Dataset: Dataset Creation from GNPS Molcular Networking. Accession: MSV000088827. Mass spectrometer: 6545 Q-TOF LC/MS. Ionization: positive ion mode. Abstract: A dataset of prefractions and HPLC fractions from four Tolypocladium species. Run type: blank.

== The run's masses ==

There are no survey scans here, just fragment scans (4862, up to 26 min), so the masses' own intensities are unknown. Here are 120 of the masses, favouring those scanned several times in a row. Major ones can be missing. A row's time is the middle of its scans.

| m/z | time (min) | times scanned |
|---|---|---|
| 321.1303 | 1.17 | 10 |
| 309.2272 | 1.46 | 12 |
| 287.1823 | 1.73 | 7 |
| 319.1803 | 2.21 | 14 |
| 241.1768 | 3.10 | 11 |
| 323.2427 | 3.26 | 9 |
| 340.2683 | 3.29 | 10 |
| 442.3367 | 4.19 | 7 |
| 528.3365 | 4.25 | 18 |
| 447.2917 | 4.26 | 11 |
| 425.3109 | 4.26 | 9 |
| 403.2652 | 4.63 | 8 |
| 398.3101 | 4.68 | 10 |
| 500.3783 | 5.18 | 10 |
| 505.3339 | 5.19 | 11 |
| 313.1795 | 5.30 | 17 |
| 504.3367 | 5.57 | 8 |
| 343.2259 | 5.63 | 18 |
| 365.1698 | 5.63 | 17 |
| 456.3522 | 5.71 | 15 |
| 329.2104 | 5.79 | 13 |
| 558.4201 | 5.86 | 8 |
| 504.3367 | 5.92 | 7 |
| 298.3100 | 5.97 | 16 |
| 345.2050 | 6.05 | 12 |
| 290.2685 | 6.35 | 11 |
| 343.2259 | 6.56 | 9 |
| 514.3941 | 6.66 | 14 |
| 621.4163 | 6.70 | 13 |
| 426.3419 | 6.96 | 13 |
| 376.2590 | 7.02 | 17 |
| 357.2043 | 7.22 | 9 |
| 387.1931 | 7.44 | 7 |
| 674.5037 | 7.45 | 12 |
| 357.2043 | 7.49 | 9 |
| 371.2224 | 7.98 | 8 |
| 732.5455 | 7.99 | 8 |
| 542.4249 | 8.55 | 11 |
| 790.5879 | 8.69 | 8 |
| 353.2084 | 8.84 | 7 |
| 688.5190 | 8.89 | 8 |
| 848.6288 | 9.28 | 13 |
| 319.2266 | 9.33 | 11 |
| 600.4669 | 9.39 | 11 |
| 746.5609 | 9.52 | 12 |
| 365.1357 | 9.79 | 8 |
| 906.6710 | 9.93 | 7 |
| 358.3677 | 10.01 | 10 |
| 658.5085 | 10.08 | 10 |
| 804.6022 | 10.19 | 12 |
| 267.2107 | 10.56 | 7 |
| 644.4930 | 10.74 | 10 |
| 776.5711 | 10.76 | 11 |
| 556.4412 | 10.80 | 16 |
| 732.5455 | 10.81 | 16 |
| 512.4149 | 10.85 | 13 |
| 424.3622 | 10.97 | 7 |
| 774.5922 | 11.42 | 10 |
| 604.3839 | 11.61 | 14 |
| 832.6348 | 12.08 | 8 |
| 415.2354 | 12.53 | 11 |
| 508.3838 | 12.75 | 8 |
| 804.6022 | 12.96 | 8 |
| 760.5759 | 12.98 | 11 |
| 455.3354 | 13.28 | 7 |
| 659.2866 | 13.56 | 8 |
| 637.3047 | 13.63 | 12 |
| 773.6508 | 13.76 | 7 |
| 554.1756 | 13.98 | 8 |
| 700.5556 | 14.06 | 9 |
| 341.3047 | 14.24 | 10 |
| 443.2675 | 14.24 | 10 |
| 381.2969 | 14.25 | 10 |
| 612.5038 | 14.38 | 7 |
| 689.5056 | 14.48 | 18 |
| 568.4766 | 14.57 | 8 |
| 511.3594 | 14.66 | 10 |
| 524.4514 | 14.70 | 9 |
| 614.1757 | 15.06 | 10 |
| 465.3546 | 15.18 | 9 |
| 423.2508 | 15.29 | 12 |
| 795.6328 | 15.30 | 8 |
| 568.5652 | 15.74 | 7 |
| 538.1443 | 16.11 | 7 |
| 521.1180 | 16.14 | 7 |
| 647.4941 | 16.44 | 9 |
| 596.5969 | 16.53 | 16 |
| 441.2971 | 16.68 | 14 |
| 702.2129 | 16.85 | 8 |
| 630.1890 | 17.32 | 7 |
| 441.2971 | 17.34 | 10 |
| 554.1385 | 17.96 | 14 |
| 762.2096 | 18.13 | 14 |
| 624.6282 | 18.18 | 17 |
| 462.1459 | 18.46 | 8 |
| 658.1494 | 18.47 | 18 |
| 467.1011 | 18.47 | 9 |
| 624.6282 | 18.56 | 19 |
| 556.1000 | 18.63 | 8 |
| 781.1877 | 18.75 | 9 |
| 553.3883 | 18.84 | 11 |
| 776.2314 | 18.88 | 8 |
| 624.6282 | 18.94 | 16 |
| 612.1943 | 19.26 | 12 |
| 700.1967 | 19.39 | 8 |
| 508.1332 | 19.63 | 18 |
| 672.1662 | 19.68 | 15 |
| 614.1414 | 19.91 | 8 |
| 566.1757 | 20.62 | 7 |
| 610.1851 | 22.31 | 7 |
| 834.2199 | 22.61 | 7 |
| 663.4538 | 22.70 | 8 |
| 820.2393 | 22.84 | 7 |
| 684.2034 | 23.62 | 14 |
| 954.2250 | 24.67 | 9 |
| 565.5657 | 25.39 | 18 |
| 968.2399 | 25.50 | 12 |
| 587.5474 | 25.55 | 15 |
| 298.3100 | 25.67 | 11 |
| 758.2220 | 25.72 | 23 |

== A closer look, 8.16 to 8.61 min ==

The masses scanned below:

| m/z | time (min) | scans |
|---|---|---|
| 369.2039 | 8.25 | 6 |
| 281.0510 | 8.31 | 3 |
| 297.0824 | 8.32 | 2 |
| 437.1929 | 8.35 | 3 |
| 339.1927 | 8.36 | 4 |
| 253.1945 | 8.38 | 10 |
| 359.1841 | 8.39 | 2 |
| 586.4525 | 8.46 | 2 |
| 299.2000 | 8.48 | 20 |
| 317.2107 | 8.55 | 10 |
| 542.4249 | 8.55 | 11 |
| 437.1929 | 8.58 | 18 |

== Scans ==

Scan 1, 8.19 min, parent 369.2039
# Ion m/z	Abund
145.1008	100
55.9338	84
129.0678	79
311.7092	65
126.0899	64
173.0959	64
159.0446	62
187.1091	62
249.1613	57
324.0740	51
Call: Ion C21H30NaO4+, likely [M+Na]+ of C21H30O4; structure open. A better scan would help confirm this. (p = 0.80).
Assigned peaks: 145.1008 = C11H13+; 159.0446 = C10H7O2+; 173.0959 = C12H13O+ (loss of C9H17NaO3); 187.1091 = C11H16NaO+ (loss of C10H14O3)
Ranked candidates for C21H30O4 [M+Na]+: Corticosterone, CC12CCC(=O)C=C1CCC1C2C(O)CC2(C)C(C(=O)CO)CCC12: 0.45; other: 0.55

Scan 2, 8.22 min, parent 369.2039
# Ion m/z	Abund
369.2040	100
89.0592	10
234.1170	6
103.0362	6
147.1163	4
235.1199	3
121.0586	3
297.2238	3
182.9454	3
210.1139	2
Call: Composition C21H30NaO4+; not identified further. A better scan would help confirm this.

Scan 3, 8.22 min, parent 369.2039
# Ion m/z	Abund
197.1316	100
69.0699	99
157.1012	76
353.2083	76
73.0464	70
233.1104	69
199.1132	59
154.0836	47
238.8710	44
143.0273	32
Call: Composition C21H30NaO4+; not identified further. A better scan would help confirm this.

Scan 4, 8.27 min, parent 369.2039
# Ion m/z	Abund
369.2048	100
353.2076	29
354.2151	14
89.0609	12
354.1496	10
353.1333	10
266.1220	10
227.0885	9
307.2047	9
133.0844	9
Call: Ion formula probably C21H30NaO4+. A better scan would help confirm this.

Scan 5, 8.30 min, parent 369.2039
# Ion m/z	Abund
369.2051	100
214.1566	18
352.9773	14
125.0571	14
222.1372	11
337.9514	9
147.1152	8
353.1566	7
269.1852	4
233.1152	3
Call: [M+Na]+ of C21H30O4; best candidate, uncertain: Corticosterone, CC12CCC(=O)C=C1CCC1C2C(O)CC2(C)C(C(=O)CO)CCC12. A better scan would help confirm this. (p = 0.50).
Assigned peaks: 125.0571 = C5H10NaO2+; 233.1152 = C12H18NaO3+ (loss of C9H12O); 369.2051 = C21H30NaO4+ (precursor)
Ranked candidates for C21H30O4 [M+Na]+: Corticosterone, CC12CCC(=O)C=C1CCC1C2C(O)CC2(C)C(C(=O)CO)CCC12: 0.50; other: 0.50

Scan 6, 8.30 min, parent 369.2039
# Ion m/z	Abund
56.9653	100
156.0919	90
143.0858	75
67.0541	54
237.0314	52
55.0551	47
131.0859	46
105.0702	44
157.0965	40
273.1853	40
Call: Ion formula probably C21H30NaO4+. A better scan would help confirm this.

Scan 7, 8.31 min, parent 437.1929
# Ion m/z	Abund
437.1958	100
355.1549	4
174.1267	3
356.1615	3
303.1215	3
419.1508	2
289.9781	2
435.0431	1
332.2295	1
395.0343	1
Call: Ion formula probably C24H30NaO6+. A better scan would help confirm this.

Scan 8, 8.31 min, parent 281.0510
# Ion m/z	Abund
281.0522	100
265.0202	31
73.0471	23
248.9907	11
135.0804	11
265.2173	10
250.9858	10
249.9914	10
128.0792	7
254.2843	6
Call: Likely siloxane background ion. A better scan would help confirm this. (p = 0.93)

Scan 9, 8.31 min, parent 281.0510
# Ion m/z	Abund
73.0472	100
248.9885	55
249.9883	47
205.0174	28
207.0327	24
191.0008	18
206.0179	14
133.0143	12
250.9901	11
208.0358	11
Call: Likely siloxane background ion. (p = 0.95)

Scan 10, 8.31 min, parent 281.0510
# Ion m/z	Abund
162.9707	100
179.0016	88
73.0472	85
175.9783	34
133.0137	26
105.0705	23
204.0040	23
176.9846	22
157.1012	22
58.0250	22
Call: Likely siloxane background ion. A better scan would help confirm this. (p = 0.93)

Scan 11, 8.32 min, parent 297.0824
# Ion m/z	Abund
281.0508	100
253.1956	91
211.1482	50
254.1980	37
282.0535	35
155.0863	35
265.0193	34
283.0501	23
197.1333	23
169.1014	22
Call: No formula scored well. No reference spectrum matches.

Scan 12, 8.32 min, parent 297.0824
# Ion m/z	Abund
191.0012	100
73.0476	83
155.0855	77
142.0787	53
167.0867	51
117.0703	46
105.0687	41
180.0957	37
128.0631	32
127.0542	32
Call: No formula scored well. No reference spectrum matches.

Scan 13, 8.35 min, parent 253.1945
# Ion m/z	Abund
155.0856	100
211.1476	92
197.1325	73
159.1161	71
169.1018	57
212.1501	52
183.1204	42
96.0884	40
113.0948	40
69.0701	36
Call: Composition C19H25+; not identified further. A better scan would help confirm this. (p = 0.95).
Assigned peaks: 69.0701 = C5H9+ (loss of C14H16); 155.0856 = C12H11+ (loss of C7H14); 159.1161 = C12H15+ (loss of C7H10); 169.1018 = C13H13+ (loss of C6H12); 197.1325 = C15H17+ (loss of C4H8); 211.1476 = C16H19+ (loss of C3H6)

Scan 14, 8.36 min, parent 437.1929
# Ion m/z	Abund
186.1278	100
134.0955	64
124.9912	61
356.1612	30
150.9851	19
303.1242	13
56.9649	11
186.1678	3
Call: Ion formula probably C24H30NaO6+. A better scan would help confirm this. Some main peaks are unassigned, so the spectrum may be mixed.

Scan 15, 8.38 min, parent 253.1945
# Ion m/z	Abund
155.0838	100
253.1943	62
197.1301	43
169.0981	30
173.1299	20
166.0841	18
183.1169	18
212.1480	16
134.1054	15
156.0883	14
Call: Ion formula probably C19H25+. A better scan would help confirm this. Some main peaks are unassigned, so the spectrum may be mixed.

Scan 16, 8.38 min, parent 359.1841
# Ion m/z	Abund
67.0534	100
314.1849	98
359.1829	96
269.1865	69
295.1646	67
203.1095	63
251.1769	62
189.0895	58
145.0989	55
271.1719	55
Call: Ion formula probably C21H27O5+. A better scan would help confirm this.

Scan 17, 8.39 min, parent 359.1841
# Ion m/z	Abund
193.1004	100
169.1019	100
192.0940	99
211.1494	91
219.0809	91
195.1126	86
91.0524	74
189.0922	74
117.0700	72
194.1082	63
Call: Ion formula probably C21H27O5+.

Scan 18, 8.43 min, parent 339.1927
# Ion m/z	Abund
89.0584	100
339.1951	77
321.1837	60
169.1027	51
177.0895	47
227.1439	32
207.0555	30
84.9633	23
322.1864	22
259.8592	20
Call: Composition C20H28NaO3+; not identified further. A better scan would help confirm this.

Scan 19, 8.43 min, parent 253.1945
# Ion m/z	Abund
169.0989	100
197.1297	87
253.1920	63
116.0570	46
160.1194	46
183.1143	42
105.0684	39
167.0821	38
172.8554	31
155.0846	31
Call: By mass alone: 155.0846 C12H11+. No formula scored well. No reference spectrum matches.

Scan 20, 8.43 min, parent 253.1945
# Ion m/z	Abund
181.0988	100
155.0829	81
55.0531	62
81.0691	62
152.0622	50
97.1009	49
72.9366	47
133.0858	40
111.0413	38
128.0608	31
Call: Composition C19H25+; not identified further. A better scan would help confirm this. Some main peaks are unassigned, so the spectrum may be mixed.

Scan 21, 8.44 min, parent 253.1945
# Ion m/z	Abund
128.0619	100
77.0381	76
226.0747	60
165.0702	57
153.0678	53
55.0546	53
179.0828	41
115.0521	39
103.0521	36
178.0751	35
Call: By mass alone: 77.0381 C6H5+, 55.0546 C4H7+. No formula scored well. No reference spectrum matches.

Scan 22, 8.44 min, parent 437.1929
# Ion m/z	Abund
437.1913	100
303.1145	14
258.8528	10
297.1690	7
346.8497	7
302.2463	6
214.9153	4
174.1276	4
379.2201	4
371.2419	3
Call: Ion formula probably C24H30NaO6+.

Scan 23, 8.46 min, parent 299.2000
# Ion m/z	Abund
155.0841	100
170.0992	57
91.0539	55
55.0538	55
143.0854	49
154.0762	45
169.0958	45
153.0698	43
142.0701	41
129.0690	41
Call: Composition C20H27O2+; not identified further.

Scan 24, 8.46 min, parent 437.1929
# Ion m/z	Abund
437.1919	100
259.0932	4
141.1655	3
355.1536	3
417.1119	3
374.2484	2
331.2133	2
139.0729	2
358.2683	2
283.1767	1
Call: Ion formula probably C24H30NaO6+. A better scan would help confirm this.

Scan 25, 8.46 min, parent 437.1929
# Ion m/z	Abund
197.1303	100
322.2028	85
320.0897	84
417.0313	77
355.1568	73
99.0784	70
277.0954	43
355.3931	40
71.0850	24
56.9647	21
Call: Ion formula probably C24H30NaO6+. A better scan would help confirm this. Some main peaks are unassigned, so the spectrum may be mixed.

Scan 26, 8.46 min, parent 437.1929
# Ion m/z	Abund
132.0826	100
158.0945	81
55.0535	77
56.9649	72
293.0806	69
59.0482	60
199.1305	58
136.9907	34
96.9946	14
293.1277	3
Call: Ion formula probably C24H30NaO6+. A better scan would help confirm this.

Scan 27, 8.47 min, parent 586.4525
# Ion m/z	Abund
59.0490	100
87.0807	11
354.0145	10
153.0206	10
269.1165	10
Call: By mass alone: 87.0807 C5H11O+, 59.0490 C3H7O+. No formula scored well. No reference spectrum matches.

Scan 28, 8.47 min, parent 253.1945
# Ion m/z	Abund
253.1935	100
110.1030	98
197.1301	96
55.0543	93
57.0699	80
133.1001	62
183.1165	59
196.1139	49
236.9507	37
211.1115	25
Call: Composition C19H25+; not identified further. A better scan would help confirm this.

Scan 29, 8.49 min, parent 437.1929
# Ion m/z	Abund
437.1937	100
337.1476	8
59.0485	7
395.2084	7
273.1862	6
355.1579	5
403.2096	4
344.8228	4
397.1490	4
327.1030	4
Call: Ion formula probably C24H30NaO6+. A better scan would help confirm this.

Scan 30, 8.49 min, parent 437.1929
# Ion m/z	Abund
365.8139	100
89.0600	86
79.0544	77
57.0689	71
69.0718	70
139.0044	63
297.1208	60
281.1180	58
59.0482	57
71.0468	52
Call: Ion formula probably C24H30NaO6+. A better scan would help confirm this.

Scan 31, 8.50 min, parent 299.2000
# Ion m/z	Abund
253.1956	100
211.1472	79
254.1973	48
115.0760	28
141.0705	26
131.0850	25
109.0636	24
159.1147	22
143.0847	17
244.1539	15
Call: Composition C20H27O2+; not identified further. (p = 0.99).
Assigned peaks: 109.0636 = C7H9O+ (loss of C13H18O); 115.0760 = C6H11O2+ (loss of C14H16); 131.0850 = C10H11+ (loss of C10H16O2); 141.0705 = C11H9+ (loss of C9H18O2); 143.0847 = C11H11+ (loss of C9H16O2); 211.1472 = C16H19+ (loss of C4H8O2); 253.1956 = C19H25+ (loss of CH2O2)
Ranked candidates for C20H28O3 [M+H-H2O]+: CC(C)c1ccc2c(c1)C(O)CC1C(C)(C(=O)O)CCCC21C: 0.21; CC(C)c1ccc2c(c1)CCC1C(C)(C(=O)O)CCC(O)C21C: 0.04; other: 0.75

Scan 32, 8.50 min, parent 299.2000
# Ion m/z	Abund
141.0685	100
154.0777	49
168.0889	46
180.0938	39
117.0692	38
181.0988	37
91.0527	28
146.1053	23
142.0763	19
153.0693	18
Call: Ion C20H27O2+, likely [M+H]+ of C20H26O2; structure open.

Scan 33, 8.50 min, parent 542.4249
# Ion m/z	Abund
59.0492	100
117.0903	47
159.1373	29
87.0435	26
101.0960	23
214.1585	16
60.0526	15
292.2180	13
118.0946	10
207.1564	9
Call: Ion C27H60NO9+, likely [M+NH4]+ of C27H56O9; structure open. (p = 0.91). Class: Organooxygen compounds. A better scan would help confirm this.
Assigned peaks: 59.0492 = C3H7O+; 87.0435 = C4H7O2+; 101.0960 = C6H13O+; 117.0903 = C6H13O2+; 159.1373 = C9H19O2+; 214.1585 = C15H20N+; 292.2180 = C22H28+•
Ranked candidates for C27H56O9 [M+NH4]+: CCCOC(C)COC(C)COC(C)COC(C)COC(C)COC(C)COC(C)COC(C)CO: 0.19; CC(O)COC(C)COC(C)COC(C)COC(C)COC(C)COC(C)COC(C)COC(C)C (in silico): 0.14; other: 0.67

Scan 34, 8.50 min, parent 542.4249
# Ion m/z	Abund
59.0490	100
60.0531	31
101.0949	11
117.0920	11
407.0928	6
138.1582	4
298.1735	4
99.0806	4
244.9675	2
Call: Ion C27H60NO9+, likely [M+NH4]+ of C27H56O9; structure open. (p = 0.91). Class: Organooxygen compounds. A better scan would help confirm this.
Assigned peaks: 59.0490 = C3H7O+; 101.0949 = C6H13O+
Ranked candidates for C27H56O9 [M+NH4]+: CCCOC(C)COC(C)COC(C)COC(C)COC(C)COC(C)COC(C)COC(C)CO: 0.19; CC(O)COC(C)COC(C)COC(C)COC(C)COC(C)COC(C)COC(C)COC(C)C (in silico): 0.14; other: 0.67

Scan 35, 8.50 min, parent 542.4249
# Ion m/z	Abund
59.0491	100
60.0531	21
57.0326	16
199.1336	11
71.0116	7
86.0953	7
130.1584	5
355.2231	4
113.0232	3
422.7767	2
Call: Ion C27H60NO9+, likely [M+NH4]+ of C27H56O9; structure open. (p = 0.91). Class: Organooxygen compounds. A better scan would help confirm this.
Assigned peaks: 57.0326 = C3H5O+; 59.0491 = C3H7O+; 199.1336 = C11H19O3+
Ranked candidates for C27H56O9 [M+NH4]+: CCCOC(C)COC(C)COC(C)COC(C)COC(C)COC(C)COC(C)COC(C)CO: 0.19; CC(O)COC(C)COC(C)COC(C)COC(C)COC(C)COC(C)COC(C)COC(C)C (in silico): 0.14; other: 0.67

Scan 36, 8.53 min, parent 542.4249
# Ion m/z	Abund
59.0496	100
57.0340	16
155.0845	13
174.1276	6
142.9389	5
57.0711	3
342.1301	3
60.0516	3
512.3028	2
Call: Ion C27H60NO9+, likely [M+NH4]+ of C27H56O9; structure open. (p = 0.91). Class: Organooxygen compounds. A better scan would help confirm this.
Assigned peaks: 57.0340 = C3H5O+; 59.0496 = C3H7O+; 155.0845 = C12H11+; 174.1276 = C12H16N+
Ranked candidates for C27H56O9 [M+NH4]+: CCCOC(C)COC(C)COC(C)COC(C)COC(C)COC(C)COC(C)COC(C)CO: 0.19; CC(O)COC(C)COC(C)COC(C)COC(C)COC(C)COC(C)COC(C)COC(C)C (in silico): 0.14; other: 0.67

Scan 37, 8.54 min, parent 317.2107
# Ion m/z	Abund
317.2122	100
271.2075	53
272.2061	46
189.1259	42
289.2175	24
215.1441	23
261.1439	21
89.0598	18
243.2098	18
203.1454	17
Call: Composition C20H29O3+; not identified further.

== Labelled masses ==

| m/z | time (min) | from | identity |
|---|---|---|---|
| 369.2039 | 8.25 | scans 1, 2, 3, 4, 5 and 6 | tentatively Corticosterone, C21H30O4 [M+Na]+ |
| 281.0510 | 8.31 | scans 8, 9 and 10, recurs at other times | probably a siloxane background ion (perhaps background, or a peak's tail) |
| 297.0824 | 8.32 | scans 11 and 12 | unknown |
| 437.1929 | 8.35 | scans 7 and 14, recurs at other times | tentatively C24H30NaO6+ (perhaps background, or a peak's tail) |
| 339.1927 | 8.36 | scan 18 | probably C20H28NaO3+ |
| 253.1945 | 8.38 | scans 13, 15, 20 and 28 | probably C19H25+ |
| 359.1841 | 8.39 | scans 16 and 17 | tentatively C21H27O5+ |
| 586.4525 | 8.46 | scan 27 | unknown |
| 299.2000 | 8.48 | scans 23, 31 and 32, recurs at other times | probably C20H26O2 [M+H]+ (perhaps background, or a peak's tail) |
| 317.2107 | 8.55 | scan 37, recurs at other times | probably C20H29O3+ (perhaps background, or a peak's tail) |
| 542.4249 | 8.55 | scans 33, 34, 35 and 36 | probably C27H56O9 [M+NH4]+ |
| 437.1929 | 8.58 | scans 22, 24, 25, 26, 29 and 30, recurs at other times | tentatively C24H30NaO6+ (perhaps background, or a peak's tail) |